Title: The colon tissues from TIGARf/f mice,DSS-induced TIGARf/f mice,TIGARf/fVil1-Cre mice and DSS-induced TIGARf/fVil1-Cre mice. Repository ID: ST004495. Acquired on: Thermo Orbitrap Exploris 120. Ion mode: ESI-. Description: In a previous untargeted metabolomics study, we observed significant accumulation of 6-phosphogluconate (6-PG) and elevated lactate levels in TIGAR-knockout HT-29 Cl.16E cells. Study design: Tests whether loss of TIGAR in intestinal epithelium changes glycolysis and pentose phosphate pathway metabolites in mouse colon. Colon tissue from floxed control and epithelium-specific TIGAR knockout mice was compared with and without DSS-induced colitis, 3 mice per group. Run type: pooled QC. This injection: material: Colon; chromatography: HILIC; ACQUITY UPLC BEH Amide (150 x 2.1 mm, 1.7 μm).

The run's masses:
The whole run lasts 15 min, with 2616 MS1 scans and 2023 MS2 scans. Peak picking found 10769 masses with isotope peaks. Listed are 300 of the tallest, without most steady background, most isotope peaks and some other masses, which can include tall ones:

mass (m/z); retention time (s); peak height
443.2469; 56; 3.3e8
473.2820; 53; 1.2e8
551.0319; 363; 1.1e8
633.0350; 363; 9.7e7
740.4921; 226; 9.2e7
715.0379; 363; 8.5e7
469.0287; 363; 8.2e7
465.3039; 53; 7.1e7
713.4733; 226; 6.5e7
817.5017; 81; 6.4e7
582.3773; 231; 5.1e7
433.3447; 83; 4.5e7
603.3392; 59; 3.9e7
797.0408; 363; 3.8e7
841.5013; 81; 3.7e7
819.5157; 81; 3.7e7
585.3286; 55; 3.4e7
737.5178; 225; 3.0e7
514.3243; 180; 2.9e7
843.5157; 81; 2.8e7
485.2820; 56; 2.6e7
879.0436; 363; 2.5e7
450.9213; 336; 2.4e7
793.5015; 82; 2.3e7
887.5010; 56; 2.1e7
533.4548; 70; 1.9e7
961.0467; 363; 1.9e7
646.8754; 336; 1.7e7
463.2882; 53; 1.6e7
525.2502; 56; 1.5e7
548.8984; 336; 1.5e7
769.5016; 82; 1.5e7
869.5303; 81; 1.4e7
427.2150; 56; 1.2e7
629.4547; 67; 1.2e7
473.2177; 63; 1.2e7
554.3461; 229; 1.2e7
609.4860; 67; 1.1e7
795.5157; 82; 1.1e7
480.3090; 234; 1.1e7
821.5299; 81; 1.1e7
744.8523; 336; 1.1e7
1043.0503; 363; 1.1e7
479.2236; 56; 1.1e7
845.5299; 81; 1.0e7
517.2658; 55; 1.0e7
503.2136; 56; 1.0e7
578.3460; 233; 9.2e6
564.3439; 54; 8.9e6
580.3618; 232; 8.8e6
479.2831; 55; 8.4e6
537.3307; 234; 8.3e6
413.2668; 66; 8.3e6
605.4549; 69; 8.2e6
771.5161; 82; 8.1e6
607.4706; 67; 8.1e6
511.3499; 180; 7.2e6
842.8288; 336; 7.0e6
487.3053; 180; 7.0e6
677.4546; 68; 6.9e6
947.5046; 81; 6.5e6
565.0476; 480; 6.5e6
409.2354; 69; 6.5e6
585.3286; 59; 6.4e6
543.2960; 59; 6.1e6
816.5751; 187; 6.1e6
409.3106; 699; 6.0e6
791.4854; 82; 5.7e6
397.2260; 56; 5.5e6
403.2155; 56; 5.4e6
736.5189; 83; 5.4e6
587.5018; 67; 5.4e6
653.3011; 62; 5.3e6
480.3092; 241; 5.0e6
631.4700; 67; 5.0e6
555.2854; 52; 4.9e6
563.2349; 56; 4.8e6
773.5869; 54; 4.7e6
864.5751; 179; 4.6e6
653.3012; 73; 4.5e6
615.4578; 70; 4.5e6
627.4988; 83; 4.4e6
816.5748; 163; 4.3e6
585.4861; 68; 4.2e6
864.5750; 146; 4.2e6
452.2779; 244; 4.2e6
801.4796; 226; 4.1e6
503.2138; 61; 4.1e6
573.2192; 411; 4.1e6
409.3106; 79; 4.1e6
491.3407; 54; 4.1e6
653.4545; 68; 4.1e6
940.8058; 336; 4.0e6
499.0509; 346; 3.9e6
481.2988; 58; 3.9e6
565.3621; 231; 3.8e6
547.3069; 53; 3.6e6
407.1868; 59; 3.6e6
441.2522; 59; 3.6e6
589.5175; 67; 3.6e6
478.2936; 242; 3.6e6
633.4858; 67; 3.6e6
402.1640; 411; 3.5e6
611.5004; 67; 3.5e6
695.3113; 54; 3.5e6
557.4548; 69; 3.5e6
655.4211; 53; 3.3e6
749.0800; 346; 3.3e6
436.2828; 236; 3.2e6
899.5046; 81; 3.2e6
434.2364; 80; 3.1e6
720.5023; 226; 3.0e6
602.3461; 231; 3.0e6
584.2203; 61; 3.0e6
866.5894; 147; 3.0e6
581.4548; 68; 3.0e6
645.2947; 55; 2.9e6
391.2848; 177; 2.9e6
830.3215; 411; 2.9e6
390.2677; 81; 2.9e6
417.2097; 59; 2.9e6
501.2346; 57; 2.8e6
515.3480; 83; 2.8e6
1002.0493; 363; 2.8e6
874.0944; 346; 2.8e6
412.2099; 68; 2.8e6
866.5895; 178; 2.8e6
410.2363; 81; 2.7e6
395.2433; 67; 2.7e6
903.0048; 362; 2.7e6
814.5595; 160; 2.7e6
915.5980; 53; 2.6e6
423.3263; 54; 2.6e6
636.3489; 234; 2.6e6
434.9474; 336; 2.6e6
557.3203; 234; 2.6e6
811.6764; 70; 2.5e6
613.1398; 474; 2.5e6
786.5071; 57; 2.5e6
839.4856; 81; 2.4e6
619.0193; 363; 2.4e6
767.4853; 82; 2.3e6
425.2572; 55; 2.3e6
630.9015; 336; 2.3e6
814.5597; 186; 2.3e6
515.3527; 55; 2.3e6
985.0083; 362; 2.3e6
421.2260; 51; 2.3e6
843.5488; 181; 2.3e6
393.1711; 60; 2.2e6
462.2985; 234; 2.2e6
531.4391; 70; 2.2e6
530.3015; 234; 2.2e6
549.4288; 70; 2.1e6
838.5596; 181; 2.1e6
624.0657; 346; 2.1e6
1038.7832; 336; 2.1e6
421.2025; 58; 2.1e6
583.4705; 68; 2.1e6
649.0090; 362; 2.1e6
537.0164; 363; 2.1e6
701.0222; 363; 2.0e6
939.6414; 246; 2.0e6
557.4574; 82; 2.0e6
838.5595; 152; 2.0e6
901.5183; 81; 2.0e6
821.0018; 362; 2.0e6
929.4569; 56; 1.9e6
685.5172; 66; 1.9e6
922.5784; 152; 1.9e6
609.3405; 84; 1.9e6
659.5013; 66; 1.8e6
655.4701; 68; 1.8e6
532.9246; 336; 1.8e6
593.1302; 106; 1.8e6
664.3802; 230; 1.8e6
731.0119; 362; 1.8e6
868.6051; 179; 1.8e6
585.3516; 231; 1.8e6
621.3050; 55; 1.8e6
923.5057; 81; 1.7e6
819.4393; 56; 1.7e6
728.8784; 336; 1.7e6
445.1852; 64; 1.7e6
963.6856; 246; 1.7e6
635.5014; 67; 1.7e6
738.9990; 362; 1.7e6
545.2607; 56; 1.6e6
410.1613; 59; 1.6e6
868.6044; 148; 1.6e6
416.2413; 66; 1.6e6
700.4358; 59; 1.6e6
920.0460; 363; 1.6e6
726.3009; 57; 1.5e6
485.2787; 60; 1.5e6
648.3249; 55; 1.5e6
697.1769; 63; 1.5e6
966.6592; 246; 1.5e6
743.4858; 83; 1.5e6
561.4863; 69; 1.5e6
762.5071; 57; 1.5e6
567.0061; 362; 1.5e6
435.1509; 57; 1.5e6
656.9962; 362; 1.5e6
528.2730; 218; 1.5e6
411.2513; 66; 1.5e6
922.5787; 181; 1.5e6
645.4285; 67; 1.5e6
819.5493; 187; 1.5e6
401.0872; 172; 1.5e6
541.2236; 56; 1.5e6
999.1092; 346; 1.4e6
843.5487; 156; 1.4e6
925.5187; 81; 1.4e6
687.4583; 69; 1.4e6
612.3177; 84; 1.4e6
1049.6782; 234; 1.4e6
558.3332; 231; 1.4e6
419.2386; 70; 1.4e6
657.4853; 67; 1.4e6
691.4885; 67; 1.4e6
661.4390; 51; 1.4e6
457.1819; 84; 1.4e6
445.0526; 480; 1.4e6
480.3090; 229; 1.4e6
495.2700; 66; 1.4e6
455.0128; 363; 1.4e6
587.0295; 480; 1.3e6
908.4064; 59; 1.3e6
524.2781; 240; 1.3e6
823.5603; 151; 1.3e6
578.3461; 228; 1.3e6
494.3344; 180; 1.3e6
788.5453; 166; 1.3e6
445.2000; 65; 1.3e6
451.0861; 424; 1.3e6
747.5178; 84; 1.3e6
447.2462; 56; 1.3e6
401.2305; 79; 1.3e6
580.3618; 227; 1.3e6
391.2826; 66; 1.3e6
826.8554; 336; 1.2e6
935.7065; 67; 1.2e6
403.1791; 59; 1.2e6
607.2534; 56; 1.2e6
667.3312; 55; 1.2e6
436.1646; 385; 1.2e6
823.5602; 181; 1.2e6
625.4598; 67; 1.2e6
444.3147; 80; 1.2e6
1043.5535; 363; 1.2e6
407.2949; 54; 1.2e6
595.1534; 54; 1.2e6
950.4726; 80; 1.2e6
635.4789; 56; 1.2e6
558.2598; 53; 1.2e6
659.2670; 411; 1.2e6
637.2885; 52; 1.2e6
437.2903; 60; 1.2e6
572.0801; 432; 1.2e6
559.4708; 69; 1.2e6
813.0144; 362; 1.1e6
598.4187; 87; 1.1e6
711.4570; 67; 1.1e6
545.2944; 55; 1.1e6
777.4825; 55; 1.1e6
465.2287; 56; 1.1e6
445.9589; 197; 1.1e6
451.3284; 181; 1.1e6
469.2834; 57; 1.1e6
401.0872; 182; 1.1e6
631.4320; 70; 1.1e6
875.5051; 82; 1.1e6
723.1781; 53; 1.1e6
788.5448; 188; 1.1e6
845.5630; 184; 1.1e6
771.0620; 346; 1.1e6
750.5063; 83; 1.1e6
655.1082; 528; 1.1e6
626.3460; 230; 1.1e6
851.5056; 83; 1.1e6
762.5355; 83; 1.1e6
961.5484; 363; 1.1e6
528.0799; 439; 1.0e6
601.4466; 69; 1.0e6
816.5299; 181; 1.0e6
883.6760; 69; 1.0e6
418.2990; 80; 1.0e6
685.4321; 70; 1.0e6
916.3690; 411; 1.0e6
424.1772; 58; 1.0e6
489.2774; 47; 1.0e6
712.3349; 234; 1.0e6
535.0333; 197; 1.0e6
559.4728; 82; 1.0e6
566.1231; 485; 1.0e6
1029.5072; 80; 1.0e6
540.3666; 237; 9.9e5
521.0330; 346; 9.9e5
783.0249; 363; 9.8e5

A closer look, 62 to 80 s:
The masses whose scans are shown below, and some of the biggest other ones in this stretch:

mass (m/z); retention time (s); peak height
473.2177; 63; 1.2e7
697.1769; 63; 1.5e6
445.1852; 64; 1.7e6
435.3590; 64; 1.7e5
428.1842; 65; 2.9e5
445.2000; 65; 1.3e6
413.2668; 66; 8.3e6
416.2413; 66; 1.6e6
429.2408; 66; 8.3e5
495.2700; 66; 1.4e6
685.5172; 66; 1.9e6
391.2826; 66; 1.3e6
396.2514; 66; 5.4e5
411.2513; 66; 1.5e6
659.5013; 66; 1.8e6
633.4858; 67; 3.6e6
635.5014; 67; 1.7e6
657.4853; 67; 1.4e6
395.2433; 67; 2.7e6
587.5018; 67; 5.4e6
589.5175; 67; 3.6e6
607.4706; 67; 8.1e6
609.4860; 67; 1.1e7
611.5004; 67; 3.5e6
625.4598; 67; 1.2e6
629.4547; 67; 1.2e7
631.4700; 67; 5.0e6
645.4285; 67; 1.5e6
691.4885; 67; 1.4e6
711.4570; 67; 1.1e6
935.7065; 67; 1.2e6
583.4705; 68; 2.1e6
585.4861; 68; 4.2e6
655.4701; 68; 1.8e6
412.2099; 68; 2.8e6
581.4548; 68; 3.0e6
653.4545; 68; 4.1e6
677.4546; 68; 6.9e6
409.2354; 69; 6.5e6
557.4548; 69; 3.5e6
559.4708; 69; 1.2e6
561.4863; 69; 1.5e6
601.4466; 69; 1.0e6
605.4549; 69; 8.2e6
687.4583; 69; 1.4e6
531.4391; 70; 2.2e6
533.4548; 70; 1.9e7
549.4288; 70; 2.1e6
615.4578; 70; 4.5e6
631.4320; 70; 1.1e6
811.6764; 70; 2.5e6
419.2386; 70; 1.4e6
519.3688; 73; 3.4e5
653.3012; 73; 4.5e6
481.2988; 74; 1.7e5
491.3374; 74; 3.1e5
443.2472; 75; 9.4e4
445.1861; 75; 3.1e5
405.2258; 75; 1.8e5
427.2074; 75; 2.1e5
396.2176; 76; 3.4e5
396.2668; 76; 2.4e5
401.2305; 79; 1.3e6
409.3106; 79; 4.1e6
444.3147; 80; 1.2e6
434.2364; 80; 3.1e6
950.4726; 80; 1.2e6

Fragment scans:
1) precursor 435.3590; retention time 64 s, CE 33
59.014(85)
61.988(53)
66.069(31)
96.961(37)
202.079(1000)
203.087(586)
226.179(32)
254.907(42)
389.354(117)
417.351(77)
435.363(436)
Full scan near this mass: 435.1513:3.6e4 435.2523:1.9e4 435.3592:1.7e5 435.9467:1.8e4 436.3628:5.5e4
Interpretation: Precursor loses CH2O2 to 389.354. Fragments with one fitting formula: 59.014 C2H3O2-. No confident formula. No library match.

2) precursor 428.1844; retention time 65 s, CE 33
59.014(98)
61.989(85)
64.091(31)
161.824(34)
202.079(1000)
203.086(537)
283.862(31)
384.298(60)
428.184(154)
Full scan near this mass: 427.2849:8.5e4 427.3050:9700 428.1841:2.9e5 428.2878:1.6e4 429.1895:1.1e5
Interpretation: Fragments with one fitting formula: 59.014 C2H3O2-. Ranked ion formulas (unconfirmed): C20H31NO7P-, score 0.87. The first would be C20H32NO7P as [M-H]-. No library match.

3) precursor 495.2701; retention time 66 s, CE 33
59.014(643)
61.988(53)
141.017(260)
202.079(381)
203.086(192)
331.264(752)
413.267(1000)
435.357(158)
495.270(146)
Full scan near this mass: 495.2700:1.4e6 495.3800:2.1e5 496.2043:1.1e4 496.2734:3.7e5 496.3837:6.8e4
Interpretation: Fragments with one fitting formula: 59.014 C2H3O2-. Ranked ion formulas (unconfirmed): C25H39N2O8-, score 0.15. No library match.

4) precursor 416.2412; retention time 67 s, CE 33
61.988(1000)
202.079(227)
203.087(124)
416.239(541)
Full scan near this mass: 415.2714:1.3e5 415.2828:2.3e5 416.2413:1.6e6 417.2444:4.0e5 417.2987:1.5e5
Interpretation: Ranked ion formulas (unconfirmed): C17H39NO8P-, score 0.24. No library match.

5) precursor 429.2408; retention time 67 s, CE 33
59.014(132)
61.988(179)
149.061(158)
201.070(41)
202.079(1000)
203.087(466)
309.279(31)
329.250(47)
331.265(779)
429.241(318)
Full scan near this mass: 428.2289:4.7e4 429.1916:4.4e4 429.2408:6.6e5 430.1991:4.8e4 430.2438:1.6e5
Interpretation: Level 4: C22H38O6P-.
Fragment ions:
  59.014 = C2H3O2-
  149.061 = C9H9O2-
  331.265 = C22H35O2- loss of H3PO4
  429.241 = precursor

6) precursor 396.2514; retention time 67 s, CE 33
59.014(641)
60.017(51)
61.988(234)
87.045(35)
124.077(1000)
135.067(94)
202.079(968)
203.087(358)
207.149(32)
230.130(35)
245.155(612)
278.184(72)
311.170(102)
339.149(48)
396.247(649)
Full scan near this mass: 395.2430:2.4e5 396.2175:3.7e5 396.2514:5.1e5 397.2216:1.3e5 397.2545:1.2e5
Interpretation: Ranked ion formulas (unconfirmed): C18H39NO6P-, score 0.75. Under C18H39NO6P-: peaks explained: 245.155 C16H21O2-, 124.077 C7H10NO-, 59.014 C2H3O2-. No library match.

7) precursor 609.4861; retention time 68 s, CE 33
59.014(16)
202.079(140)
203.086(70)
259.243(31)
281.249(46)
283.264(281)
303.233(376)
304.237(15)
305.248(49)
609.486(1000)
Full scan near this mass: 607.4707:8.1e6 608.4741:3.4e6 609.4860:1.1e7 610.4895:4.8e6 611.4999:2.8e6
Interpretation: Ranked ion formulas (unconfirmed): C33H70O7P-, score 0.74. Under C33H70O7P-: fragments: 305.248 C20H33O2-, 303.233 C20H31O2-, 283.264 C18H35O2-, 281.249 C18H33O2-, 259.243 C19H31-, 59.014 C2H3O2-. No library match.

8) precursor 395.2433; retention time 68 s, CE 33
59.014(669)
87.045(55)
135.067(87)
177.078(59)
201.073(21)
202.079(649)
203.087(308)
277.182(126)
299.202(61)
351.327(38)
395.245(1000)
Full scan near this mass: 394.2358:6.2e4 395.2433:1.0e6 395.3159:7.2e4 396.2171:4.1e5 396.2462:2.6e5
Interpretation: Best ion formula, uncertain: C22H35O6-.
Fragment ions:
  59.014 = C2H3O2-
  87.045 = C4H7O2-
  135.067 = C5H11O4-
  277.182 = C17H25O3- loss of C5H10O3
  299.202 = C20H27O2-
  395.245 = precursor

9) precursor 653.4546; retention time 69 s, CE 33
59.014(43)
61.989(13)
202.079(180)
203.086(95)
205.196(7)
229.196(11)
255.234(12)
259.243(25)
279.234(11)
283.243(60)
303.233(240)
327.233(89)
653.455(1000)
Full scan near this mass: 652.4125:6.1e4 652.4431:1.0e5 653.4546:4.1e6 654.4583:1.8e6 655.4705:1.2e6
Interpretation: Fragments with one fitting formula: 59.014 C2H3O2-. Ranked ion formulas (unconfirmed): C39H61N2O6-, score 0.16. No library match.

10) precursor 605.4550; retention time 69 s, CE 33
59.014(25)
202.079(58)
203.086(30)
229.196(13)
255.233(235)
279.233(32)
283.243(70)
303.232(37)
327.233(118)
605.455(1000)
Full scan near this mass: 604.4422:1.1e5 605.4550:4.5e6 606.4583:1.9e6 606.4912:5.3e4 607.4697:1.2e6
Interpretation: Ranked ion formulas (unconfirmed): C33H66O7P-, score 0.80. Under C33H66O7P-: peaks explained: 327.233 C22H31O2-, 303.232 C20H31O2-, 283.243 C21H31-, 279.233 C18H31O2-, 255.233 C16H31O2-, 229.196 C17H25-, 59.014 C2H3O2-. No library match.

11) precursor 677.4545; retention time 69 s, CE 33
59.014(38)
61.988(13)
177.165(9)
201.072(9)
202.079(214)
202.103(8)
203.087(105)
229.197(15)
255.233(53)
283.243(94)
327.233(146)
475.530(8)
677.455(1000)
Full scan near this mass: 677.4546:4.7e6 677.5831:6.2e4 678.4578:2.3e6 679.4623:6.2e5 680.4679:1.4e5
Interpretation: A weak lead: PA O-36:6, C39H67O7P, [M-H]-.
Fragment ions:
  59.014 = C2H3O2-
  177.165 = C13H21-
  229.197 = C17H25-
  255.233 = C16H31O2-
  283.243 = C21H31-
  327.233 = C22H31O2-
  677.455 = precursor

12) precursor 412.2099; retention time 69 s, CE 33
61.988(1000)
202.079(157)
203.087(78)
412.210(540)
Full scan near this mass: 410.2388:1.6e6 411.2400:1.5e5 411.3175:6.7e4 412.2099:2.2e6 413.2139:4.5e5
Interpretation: Ranked ion formulas (unconfirmed): C17H35NO8P-, score 0.43. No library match.

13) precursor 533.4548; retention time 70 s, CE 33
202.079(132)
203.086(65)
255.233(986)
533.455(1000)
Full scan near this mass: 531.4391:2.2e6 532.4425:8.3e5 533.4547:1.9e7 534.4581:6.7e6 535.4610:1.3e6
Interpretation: Composition C32H62NaO4-; not identified further. Another ion of the same compound would help confirm this.
Fragment ions:
  255.233 = C16H31O2-
  533.455 = precursor

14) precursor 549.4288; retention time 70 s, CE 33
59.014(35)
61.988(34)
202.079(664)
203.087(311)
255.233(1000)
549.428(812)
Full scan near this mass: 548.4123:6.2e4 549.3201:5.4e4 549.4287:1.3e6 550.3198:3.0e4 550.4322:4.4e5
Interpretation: Ranked ion formulas (unconfirmed): C30H62O6P-, score 0.75. The first would be C30H63O6P as [M-H]-. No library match.

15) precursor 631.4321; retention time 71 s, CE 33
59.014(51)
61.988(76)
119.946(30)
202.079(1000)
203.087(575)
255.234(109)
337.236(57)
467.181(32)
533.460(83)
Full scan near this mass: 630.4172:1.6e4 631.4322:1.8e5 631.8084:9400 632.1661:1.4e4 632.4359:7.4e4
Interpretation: Fragments with one fitting formula: 59.014 C2H3O2-. Ranked ion formulas (unconfirmed): C36H59N2O7-, score 0.38. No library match.

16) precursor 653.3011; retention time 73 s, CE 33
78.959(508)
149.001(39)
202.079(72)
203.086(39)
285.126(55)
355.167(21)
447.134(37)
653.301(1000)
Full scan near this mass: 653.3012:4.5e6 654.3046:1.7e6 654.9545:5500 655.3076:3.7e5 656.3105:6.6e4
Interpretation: Best ion formula, uncertain: C33H51O9P2-.
Fragment ions:
  78.959 = O3P-
  149.001 = C4H6O4P-
  285.126 = C14H22O4P-
  355.167 = C18H28O5P-
  447.134 = C19H29O8P2-
  653.301 = precursor

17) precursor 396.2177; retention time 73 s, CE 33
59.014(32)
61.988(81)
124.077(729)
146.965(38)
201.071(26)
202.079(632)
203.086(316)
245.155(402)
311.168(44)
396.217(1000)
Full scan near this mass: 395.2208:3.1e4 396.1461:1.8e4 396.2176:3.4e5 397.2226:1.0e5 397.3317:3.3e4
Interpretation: Precursor ion composition C24H30NO4-; no structure assigned.
Fragment ions:
  59.014 = C2H3O2-
  124.077 = C7H10NO-
  245.155 = C16H21O2- loss of C8H9NO2
  396.217 = precursor

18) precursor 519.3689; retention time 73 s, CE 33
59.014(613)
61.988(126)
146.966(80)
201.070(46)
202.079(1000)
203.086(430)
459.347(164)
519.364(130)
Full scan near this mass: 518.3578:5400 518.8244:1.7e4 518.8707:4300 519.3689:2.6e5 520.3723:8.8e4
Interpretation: Best ion formula, uncertain: C31H51O6-.
Fragment ions:
  59.014 = C2H3O2-
  459.347 = C29H47O4- loss of C2H4O2
  519.364 = precursor

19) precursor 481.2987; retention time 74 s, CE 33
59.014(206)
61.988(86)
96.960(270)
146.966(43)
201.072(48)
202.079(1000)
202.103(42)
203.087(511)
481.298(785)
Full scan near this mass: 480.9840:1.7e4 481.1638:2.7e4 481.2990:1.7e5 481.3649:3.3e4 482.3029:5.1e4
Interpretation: Fragments with one fitting formula: 59.014 C2H3O2-. Ranked ion formulas (unconfirmed): C27H45O5S-, score 0.09. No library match.

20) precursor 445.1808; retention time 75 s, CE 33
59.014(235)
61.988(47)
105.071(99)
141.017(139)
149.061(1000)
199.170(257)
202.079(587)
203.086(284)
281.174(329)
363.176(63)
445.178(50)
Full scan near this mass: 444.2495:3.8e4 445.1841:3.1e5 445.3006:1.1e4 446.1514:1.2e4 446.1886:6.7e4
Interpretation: Fragments with one fitting formula: 105.071 C8H9-, 59.014 C2H3O2-. No confident formula. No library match.

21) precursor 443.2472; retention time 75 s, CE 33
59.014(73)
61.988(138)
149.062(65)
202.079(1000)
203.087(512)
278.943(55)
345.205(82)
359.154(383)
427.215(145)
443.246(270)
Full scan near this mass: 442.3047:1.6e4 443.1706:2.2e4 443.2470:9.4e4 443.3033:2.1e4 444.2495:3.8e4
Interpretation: Fragments with one fitting formula: 59.014 C2H3O2-. Ranked ion formulas (unconfirmed): C23H39O6S-, score 0.47. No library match.

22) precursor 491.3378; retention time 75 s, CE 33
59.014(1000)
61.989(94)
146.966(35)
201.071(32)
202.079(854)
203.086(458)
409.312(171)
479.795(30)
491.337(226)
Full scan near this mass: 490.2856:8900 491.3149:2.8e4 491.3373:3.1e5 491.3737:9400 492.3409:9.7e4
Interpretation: Best formula C29H48O6 as [M-H]-; not identified further.
Fragment ions:
  59.014 = C2H3O2-
  409.312 = C28H41O2-
  491.337 = precursor

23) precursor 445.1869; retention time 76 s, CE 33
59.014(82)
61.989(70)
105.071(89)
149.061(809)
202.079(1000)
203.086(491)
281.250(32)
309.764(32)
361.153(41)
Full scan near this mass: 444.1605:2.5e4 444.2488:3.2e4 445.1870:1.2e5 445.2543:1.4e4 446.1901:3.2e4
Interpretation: Fragments with one fitting formula: 105.071 C8H9-, 59.014 C2H3O2-. No confident formula. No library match.

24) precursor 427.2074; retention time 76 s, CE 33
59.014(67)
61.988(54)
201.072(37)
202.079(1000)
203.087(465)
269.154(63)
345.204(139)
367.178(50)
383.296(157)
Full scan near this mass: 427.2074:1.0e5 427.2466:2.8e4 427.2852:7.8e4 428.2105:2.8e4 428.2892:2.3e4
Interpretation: Fragments with one fitting formula: 59.014 C2H3O2-. Ranked ion formulas (unconfirmed): C20H31N2O8-, score 0.26. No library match. The spectrum may be mixed.

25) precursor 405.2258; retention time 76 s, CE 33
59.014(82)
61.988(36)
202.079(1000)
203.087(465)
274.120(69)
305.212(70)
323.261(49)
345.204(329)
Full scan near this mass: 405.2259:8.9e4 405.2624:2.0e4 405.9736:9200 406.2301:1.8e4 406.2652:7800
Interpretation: Precursor loses C2H4O2 to 345.204. Fragments with one fitting formula: 59.014 C2H3O2-. No confident formula. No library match.

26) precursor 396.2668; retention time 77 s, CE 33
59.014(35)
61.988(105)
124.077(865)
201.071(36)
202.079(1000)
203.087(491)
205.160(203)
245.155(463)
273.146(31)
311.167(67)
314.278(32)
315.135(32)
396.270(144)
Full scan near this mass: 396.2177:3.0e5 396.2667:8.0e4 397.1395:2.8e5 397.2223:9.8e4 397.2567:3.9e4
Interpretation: Fragments with one fitting formula: 124.077 C7H10NO-. Ranked ion formulas (unconfirmed): C22H39NO3P-, score 0.21. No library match. The spectrum may be mixed.

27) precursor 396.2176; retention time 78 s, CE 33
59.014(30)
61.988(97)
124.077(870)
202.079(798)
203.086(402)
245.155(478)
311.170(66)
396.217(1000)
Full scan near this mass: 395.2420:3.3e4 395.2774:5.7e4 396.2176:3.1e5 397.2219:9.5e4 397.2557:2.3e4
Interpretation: Ranked ion formulas (unconfirmed): C24H30NO4-, score 0.90. Under C24H30NO4-: assigned ions: 245.155 C16H21O2-, 124.077 C7H10NO-. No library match.

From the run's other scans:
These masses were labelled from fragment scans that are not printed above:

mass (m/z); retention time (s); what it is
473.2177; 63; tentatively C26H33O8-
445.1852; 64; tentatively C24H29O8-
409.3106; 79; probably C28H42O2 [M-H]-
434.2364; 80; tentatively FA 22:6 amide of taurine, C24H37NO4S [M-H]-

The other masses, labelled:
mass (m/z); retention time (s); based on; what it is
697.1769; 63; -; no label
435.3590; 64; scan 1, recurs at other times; no label (perhaps background, or a peak's tail)
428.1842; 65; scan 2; no label
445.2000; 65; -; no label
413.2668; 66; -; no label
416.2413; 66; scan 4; no label
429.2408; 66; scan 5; C22H38O6P-
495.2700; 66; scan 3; no label
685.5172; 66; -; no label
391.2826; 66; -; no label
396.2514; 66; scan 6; no label
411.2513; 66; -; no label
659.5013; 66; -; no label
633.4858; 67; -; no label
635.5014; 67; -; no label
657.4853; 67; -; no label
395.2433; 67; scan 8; tentatively C22H35O6-
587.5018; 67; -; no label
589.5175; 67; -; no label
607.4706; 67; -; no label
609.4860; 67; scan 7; no label
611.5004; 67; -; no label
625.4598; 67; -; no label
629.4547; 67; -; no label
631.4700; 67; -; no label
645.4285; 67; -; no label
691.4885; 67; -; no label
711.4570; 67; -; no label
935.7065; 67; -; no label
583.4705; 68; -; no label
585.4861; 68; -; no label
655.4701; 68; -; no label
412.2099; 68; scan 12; no label
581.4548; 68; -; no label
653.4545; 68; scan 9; no label
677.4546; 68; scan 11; tentatively PA O-36:6, C39H67O7P [M-H]-
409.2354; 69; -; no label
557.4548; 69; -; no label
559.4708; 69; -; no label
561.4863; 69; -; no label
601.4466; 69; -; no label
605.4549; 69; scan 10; no label
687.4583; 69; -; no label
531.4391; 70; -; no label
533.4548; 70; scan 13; probably C32H62NaO4-
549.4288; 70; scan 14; no label
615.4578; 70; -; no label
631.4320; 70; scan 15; no label
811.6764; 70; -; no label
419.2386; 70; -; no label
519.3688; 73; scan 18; tentatively C31H51O6-
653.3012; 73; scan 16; tentatively C33H51O9P2-
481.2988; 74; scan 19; no label
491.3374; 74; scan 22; probably C29H48O6 [M-H]-
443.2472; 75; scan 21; no label
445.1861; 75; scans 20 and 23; no label
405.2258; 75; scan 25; no label
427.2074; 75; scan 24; no label
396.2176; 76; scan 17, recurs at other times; C24H30NO4- (perhaps background, or a peak's tail)
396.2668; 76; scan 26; no label
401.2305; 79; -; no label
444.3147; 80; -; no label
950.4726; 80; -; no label